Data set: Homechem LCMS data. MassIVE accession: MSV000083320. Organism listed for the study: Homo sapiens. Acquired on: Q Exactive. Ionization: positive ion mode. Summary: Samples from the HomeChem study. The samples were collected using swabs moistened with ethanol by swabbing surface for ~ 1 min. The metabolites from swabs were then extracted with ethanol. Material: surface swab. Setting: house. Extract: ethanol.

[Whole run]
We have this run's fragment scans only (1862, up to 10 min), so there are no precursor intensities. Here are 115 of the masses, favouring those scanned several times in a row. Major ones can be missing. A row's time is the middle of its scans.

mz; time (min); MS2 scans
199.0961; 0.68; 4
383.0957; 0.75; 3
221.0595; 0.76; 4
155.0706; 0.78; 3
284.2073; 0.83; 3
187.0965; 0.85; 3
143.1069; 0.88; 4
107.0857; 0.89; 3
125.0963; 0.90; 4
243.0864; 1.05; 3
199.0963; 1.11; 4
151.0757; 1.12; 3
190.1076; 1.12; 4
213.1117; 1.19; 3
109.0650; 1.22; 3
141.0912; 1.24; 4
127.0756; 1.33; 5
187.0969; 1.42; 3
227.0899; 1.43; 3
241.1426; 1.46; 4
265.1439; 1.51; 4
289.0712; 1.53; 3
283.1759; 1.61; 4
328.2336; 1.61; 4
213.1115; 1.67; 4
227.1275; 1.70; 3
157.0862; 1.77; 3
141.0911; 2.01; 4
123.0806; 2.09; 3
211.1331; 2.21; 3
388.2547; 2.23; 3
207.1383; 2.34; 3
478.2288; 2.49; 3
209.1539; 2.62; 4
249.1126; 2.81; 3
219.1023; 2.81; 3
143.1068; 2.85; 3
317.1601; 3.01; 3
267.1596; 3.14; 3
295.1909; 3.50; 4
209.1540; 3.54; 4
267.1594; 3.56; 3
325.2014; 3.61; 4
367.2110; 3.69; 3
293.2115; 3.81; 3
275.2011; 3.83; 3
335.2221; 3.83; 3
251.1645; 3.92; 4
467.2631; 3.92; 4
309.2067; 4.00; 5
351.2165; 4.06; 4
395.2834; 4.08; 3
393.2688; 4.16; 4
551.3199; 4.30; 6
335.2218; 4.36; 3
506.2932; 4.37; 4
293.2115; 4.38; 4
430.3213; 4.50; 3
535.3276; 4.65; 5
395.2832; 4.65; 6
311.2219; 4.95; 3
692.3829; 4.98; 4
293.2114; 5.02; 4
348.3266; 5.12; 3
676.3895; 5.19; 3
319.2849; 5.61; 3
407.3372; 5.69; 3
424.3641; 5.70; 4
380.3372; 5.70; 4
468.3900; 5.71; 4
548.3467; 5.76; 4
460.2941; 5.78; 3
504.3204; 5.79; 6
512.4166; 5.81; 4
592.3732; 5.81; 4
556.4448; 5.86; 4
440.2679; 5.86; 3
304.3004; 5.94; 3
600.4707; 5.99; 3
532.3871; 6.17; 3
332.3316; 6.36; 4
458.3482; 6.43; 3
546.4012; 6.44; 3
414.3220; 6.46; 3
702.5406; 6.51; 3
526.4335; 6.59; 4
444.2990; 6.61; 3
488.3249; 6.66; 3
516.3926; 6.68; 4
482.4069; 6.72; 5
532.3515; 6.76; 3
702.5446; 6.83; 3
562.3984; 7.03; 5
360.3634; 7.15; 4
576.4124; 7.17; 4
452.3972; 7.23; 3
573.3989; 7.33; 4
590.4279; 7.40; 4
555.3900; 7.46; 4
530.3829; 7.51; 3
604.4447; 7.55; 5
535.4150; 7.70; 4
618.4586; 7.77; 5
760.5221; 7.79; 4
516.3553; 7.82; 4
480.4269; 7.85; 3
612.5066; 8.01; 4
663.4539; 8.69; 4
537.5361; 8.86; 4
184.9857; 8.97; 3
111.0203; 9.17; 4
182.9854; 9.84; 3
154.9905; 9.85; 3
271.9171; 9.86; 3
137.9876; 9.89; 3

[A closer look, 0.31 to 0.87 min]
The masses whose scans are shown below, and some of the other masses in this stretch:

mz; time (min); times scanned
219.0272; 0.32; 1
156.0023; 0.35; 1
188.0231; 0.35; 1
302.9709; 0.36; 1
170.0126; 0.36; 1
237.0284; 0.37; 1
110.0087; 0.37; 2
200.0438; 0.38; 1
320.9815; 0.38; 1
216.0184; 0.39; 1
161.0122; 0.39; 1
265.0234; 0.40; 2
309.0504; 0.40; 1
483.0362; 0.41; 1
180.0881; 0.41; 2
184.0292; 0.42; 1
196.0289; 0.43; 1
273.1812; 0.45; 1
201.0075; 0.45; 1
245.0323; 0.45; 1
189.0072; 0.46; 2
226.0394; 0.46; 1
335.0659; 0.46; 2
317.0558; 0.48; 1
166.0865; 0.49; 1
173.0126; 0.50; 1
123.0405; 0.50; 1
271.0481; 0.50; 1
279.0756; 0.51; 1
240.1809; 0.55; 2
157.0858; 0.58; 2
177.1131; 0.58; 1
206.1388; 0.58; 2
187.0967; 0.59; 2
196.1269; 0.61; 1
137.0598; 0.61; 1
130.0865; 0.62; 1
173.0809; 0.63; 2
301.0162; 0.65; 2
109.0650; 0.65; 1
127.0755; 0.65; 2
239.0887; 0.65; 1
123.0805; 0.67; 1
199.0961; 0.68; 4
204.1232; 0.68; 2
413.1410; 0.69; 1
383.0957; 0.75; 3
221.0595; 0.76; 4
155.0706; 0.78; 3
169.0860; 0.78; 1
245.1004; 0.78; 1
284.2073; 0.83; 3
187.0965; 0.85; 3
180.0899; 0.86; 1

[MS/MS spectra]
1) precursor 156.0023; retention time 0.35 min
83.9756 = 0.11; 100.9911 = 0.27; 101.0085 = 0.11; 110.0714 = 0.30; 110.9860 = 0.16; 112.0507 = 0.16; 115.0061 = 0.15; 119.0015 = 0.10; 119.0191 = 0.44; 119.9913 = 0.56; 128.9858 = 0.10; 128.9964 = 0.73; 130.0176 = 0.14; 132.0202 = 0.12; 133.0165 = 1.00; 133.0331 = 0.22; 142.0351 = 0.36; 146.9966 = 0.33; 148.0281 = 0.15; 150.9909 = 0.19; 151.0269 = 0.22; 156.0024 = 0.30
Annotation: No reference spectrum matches. No confident formula.

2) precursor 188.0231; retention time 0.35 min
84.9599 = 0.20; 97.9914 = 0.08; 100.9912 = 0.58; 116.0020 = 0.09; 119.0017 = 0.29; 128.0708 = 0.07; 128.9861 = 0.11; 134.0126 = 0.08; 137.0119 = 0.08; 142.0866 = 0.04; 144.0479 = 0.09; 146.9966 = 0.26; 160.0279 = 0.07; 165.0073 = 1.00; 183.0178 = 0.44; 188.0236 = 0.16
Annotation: Likely calcium adduct ion: CaC5H10NO4+. Estimated probability 0.87.

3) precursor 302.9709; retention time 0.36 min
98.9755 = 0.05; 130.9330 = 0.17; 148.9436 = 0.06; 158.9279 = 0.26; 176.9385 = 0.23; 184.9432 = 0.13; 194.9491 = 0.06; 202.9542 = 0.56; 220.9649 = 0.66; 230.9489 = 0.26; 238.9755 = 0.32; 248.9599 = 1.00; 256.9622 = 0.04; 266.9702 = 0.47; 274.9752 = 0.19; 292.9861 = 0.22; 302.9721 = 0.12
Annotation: Reads as inorganic or metal-containing ion. Estimated probability 0.80.

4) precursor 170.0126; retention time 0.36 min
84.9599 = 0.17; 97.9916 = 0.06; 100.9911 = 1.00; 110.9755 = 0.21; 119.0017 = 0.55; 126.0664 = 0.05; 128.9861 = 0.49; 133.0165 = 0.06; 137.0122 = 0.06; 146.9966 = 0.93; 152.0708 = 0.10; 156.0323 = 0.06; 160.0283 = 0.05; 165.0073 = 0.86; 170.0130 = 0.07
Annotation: Likely calcium adduct ion: CaC5H8NO3+. Estimated probability 0.83.

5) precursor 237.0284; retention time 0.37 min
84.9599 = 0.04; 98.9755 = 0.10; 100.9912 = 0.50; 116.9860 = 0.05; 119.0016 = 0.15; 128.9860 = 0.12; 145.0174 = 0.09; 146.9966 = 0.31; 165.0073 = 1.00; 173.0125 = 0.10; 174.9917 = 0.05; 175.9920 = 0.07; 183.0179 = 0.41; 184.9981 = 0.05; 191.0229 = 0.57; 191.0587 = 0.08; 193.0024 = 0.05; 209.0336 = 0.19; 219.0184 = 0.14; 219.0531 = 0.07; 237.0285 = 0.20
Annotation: Likely calcium adduct ion: CaC6H13O7+. Estimated probability 0.91.

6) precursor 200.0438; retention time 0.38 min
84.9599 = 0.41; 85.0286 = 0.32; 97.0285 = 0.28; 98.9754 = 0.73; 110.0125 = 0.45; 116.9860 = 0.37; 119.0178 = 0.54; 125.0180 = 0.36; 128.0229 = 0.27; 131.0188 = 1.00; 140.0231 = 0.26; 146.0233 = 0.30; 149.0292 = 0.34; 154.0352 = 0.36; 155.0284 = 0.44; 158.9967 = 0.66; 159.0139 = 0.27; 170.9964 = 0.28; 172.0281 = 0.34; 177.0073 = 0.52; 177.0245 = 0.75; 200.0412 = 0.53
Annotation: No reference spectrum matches. No confident formula. Neutral losses: C2H4O2 to 140.0231. Small ions: 97.0285 C5H5O2+.

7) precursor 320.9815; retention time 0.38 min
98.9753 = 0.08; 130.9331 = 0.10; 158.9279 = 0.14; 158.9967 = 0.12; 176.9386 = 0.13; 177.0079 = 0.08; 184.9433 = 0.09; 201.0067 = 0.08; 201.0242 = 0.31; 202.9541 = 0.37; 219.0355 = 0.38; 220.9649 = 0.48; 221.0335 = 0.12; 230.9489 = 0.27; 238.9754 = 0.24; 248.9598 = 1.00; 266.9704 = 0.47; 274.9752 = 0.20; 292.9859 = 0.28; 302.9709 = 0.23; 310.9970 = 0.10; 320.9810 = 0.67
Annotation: Reads as inorganic or metal-containing ion. Estimated probability 0.80.

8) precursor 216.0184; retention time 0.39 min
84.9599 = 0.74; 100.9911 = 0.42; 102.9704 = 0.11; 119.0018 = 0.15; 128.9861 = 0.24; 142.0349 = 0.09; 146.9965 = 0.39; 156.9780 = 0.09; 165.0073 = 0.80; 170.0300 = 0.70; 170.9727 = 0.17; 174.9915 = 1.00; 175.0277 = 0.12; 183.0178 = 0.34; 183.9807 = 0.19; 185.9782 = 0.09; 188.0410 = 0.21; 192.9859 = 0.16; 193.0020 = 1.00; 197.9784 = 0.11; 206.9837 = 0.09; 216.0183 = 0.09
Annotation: Likely calcium adduct ion: CaC6H10NO5+. Estimated probability 0.73.

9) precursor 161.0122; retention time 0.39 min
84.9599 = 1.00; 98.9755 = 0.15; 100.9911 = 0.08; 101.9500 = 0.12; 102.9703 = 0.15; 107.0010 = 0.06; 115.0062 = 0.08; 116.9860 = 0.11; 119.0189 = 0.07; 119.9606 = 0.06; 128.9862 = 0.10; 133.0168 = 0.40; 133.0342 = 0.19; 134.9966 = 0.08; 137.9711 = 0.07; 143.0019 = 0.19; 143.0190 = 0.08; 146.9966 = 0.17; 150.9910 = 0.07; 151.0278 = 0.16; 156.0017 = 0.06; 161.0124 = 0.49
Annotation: Likely magnesium adduct ion: MgC4H9O3S+. Estimated probability 0.51.

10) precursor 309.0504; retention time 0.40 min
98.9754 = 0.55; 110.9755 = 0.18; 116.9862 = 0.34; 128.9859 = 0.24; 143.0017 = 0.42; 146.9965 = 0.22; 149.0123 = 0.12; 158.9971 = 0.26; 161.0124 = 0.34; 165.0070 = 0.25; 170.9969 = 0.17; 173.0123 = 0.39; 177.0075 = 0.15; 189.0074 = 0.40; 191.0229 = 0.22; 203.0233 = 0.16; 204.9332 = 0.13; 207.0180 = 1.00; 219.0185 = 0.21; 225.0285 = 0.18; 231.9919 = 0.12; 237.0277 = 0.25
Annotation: Reads as metal adduct ion. Estimated probability 0.85.

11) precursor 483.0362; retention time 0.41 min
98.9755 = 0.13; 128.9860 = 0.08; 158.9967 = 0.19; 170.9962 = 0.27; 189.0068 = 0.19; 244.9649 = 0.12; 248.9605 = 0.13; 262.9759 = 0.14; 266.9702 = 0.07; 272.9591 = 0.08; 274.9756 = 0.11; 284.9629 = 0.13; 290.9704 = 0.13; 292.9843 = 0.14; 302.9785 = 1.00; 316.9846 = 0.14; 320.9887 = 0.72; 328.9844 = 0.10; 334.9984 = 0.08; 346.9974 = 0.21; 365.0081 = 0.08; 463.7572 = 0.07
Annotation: Reads as inorganic or metal-containing ion. Estimated probability 0.65.

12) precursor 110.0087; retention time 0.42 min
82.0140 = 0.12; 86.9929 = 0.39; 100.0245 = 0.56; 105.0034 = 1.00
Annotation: Likely magnesium adduct ion: MgC3H4NO2+. Estimated probability 0.96.

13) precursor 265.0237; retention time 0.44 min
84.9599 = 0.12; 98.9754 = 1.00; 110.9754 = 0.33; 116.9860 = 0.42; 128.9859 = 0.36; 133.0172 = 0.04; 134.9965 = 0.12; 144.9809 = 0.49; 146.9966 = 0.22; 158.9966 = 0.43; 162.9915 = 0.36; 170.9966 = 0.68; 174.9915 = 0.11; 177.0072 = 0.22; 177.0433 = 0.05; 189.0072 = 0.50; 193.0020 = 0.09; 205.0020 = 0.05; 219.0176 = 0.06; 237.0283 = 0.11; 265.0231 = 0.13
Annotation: Likely calcium adduct ion: CaC7H13O8+. Estimated probability 0.97.

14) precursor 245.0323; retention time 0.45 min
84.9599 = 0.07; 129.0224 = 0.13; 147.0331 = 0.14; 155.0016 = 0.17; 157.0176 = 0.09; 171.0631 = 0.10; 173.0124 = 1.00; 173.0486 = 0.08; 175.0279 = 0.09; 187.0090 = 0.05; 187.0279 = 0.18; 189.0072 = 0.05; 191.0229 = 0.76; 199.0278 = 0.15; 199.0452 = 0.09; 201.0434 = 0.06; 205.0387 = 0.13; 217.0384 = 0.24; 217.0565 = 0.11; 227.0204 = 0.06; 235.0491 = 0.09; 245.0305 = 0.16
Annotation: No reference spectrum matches. No confident formula. Neutral losses: CO to 217.0384, CH2O2 to 199.0278.

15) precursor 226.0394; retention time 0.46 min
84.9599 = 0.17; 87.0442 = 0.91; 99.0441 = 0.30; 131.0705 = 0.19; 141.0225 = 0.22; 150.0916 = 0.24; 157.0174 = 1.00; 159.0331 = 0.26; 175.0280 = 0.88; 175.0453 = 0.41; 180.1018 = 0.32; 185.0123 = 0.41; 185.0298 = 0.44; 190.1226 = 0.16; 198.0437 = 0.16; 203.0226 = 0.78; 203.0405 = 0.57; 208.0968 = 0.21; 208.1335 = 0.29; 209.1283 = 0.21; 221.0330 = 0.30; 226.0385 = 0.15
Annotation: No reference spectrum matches. No confident formula. Neutral losses: CO to 198.0437. Small ions: 131.0705 C6H11O3+, 99.0441 C5H7O2+, 87.0442 C4H7O2+.

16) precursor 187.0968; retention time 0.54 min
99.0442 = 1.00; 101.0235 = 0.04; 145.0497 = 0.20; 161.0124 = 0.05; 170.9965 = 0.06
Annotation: Likely formula C9H14O4 ([M+H]+, ion C9H15O4+). This scan alone may not settle the call. Estimated probability 0.78.
Annotated peaks:
- 99.0442 C5H7O2+ loss of C4H8O2
- 101.0235 C4H5O3+ loss of C5H10O
- 145.0497 C6H9O4+ loss of C3H6

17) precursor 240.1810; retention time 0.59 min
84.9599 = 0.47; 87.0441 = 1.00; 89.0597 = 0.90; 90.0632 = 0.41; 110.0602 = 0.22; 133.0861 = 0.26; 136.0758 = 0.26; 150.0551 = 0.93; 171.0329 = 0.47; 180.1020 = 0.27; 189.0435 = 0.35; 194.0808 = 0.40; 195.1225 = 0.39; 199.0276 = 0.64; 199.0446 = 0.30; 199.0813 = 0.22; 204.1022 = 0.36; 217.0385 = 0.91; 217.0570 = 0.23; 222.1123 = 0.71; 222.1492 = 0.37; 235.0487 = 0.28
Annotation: Composition C10H26NO5+; not identified further. This scan alone may not settle the call.

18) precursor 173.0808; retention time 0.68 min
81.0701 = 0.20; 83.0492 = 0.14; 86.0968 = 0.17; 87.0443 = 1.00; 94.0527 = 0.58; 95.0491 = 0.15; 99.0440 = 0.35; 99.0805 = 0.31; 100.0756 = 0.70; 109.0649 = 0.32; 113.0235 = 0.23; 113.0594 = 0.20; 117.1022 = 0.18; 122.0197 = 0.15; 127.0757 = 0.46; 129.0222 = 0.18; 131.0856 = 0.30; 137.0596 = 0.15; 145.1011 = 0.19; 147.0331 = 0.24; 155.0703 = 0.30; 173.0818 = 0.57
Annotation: The ion at 87.0443 would be the monomer if this is a proton-bound dimer. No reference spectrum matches. No confident formula. Neutral losses: H2O to 155.0703, CH2O2 to 127.0757, CH2O2 + H2O to 109.0649, C2H2O3 to 99.0805. Small ions: 155.0703 C8H11O3+, 127.0757 C7H11O2+, 113.0235 C5H5O3+, 109.0649 C7H9O+, 100.0756 C5H10NO+, 99.0805 C6H11O+, 99.0440 C5H7O2+, 95.0491 C6H7O+, 87.0443 C4H7O2+, 83.0492 C5H7O+, 81.0701 C6H9+.

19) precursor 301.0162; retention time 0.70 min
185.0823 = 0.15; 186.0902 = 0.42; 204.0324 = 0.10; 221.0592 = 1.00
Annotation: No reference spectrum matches. Formula candidates: C10H10ClN4O3S+ 0.34. Neutral losses: SO3 to 221.0592.

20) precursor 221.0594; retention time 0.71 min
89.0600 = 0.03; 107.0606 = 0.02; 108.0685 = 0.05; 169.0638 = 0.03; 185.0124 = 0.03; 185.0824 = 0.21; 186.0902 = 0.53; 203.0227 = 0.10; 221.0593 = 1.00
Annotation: Likely formula C10H9ClN4 ([M+H]+, ion C10H10ClN4+). This scan alone may not settle the call. Estimated probability 0.84.
Annotated peaks:
- 107.0606 C6H7N2+
- 185.0824 C10H9N4+ loss of HCl
- 186.0902 C10H10N4+•
- 221.0593 precursor

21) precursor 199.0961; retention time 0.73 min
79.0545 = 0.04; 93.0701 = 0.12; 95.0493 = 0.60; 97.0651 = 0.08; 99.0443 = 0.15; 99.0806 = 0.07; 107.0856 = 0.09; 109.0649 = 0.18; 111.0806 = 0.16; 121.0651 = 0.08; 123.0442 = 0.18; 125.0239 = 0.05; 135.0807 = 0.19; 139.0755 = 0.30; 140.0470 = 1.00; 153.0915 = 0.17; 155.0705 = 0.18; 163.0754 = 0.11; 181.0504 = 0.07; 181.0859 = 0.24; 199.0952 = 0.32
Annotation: Composition C10H15O4+; not identified further. This scan alone may not settle the call. Estimated probability 0.90.
Annotated peaks:
- 79.0545 C6H7+
- 93.0701 C7H9+
- 95.0493 C6H7O+
- 97.0651 C6H9O+
- 99.0443 C5H7O2+
- 99.0806 C6H11O+
- 107.0856 C8H11+ loss of C2H4O4
- 109.0649 C7H9O+ loss of C3H6O3
- 111.0806 C7H11O+ loss of C3H4O3
- 121.0651 C8H9O+ loss of C2H6O3
- 123.0442 C7H7O2+ loss of C3H8O2
- 125.0239 C6H5O3+ loss of C4H10O
- 135.0807 C9H11O+ loss of CH2O2 + H2O
- 139.0755 C8H11O2+ loss of C2H4O2
- 140.0470 C7H8O3+•
- 153.0915 C9H13O2+ loss of CH2O2
- 155.0705 C8H11O3+ loss of C2H4O
- 163.0754 C10H11O2+ loss of 2 H2O
- 181.0859 C10H13O3+ loss of H2O
- 199.0952 precursor

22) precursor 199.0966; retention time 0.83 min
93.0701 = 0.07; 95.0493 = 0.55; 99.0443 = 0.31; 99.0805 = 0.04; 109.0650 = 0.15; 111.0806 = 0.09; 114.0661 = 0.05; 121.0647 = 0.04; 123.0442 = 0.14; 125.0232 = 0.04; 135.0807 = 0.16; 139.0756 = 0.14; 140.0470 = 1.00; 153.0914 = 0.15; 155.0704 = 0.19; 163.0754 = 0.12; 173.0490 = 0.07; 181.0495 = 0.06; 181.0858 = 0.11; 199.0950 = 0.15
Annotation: Likely formula C10H14O4 ([M+H]+, ion C10H15O4+). This scan alone may not settle the call. Estimated probability 0.80.
Annotated peaks:
- 93.0701 C7H9+
- 95.0493 C6H7O+
- 99.0443 C5H7O2+
- 99.0805 C6H11O+
- 109.0650 C7H9O+ loss of C3H6O3
- 111.0806 C7H11O+ loss of C3H4O3
- 121.0647 C8H9O+ loss of C2H6O3
- 123.0442 C7H7O2+ loss of C3H8O2
- 125.0232 C6H5O3+ loss of C4H10O
- 135.0807 C9H11O+ loss of CH2O2 + H2O
- 139.0756 C8H11O2+ loss of C2H4O2
- 140.0470 C7H8O3+•
- 153.0914 C9H13O2+ loss of CH2O2
- 155.0704 C8H11O3+ loss of C2H4O
- 163.0754 C10H11O2+ loss of 2 H2O
- 181.0858 C10H13O3+ loss of H2O
- 199.0950 precursor

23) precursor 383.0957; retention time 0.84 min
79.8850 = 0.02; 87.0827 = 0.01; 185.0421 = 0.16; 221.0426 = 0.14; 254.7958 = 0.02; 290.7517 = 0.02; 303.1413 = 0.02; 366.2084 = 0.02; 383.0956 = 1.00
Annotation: Best ion formula, uncertain: C15H20NaO10+. Estimated probability 0.86.
Possible structures for C15H20O10 [M+Na]+ (probability):
- Glucosyringic acid, COc1cc(C(=O)O)cc(OC)c1OC1OC(CO)C(O)C(O)C1O, p=0.14
- Benzoic acid + 1O, 2MeO, O-Hex, COc1cc(C(=O)OC2OC(CO)C(O)C(O)C2O)cc(OC)c1O, p=0.08
- COc1cc(C(=O)OC2C(O)C(O)C(O)C(O)C2O)cc(OC)c1O, p=0.07
- COc1cc(C(=O)OC2OC(CO)C(O)C(O)C2O)cc(O)c1OC, p=0.06
- not listed, p=0.65
Annotated peaks:
- 185.0421 C6H10NaO5+
- 221.0426 C9H10NaO5+
- 383.0956 precursor

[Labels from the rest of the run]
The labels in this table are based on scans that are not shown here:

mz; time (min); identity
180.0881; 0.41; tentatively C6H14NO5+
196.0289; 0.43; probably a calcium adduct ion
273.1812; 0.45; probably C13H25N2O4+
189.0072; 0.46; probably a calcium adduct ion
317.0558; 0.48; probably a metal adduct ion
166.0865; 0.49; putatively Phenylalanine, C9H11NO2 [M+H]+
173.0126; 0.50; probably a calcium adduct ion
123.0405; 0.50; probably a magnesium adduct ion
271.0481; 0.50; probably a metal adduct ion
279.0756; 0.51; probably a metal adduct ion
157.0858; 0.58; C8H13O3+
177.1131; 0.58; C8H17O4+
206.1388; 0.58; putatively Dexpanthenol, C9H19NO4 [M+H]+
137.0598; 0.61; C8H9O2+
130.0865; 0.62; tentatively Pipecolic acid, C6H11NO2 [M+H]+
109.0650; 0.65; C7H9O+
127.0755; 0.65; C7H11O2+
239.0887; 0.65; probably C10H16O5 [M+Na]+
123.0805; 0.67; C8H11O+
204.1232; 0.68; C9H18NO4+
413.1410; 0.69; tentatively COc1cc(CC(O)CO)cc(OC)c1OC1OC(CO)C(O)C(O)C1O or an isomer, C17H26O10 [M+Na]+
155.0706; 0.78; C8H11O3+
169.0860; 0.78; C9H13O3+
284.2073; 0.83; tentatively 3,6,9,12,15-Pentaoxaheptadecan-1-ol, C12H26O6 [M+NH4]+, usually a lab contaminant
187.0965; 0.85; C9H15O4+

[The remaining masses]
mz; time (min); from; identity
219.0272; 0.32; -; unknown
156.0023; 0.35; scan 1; unknown
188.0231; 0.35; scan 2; probably a calcium adduct ion
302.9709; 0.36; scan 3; probably an inorganic or metal-containing ion
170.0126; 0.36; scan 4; probably a calcium adduct ion
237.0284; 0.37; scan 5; probably a calcium adduct ion
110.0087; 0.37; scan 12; probably a magnesium adduct ion
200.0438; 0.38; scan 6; unknown
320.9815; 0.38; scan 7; probably an inorganic or metal-containing ion
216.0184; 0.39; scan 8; probably a calcium adduct ion
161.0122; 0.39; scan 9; probably a magnesium adduct ion
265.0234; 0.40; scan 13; probably a calcium adduct ion
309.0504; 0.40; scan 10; probably a metal adduct ion
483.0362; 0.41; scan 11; probably an inorganic or metal-containing ion
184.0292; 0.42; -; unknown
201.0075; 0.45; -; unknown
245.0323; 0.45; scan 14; unknown
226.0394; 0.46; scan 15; unknown
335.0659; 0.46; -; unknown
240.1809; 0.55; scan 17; probably C10H26NO5+
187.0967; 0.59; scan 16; probably C9H14O4 [M+H]+
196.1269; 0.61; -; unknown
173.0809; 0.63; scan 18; unknown
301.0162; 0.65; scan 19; unknown
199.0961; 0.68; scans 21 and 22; probably C10H14O4 [M+H]+
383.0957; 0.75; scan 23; tentatively C15H20NaO10+
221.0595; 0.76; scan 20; probably C10H9ClN4 [M+H]+
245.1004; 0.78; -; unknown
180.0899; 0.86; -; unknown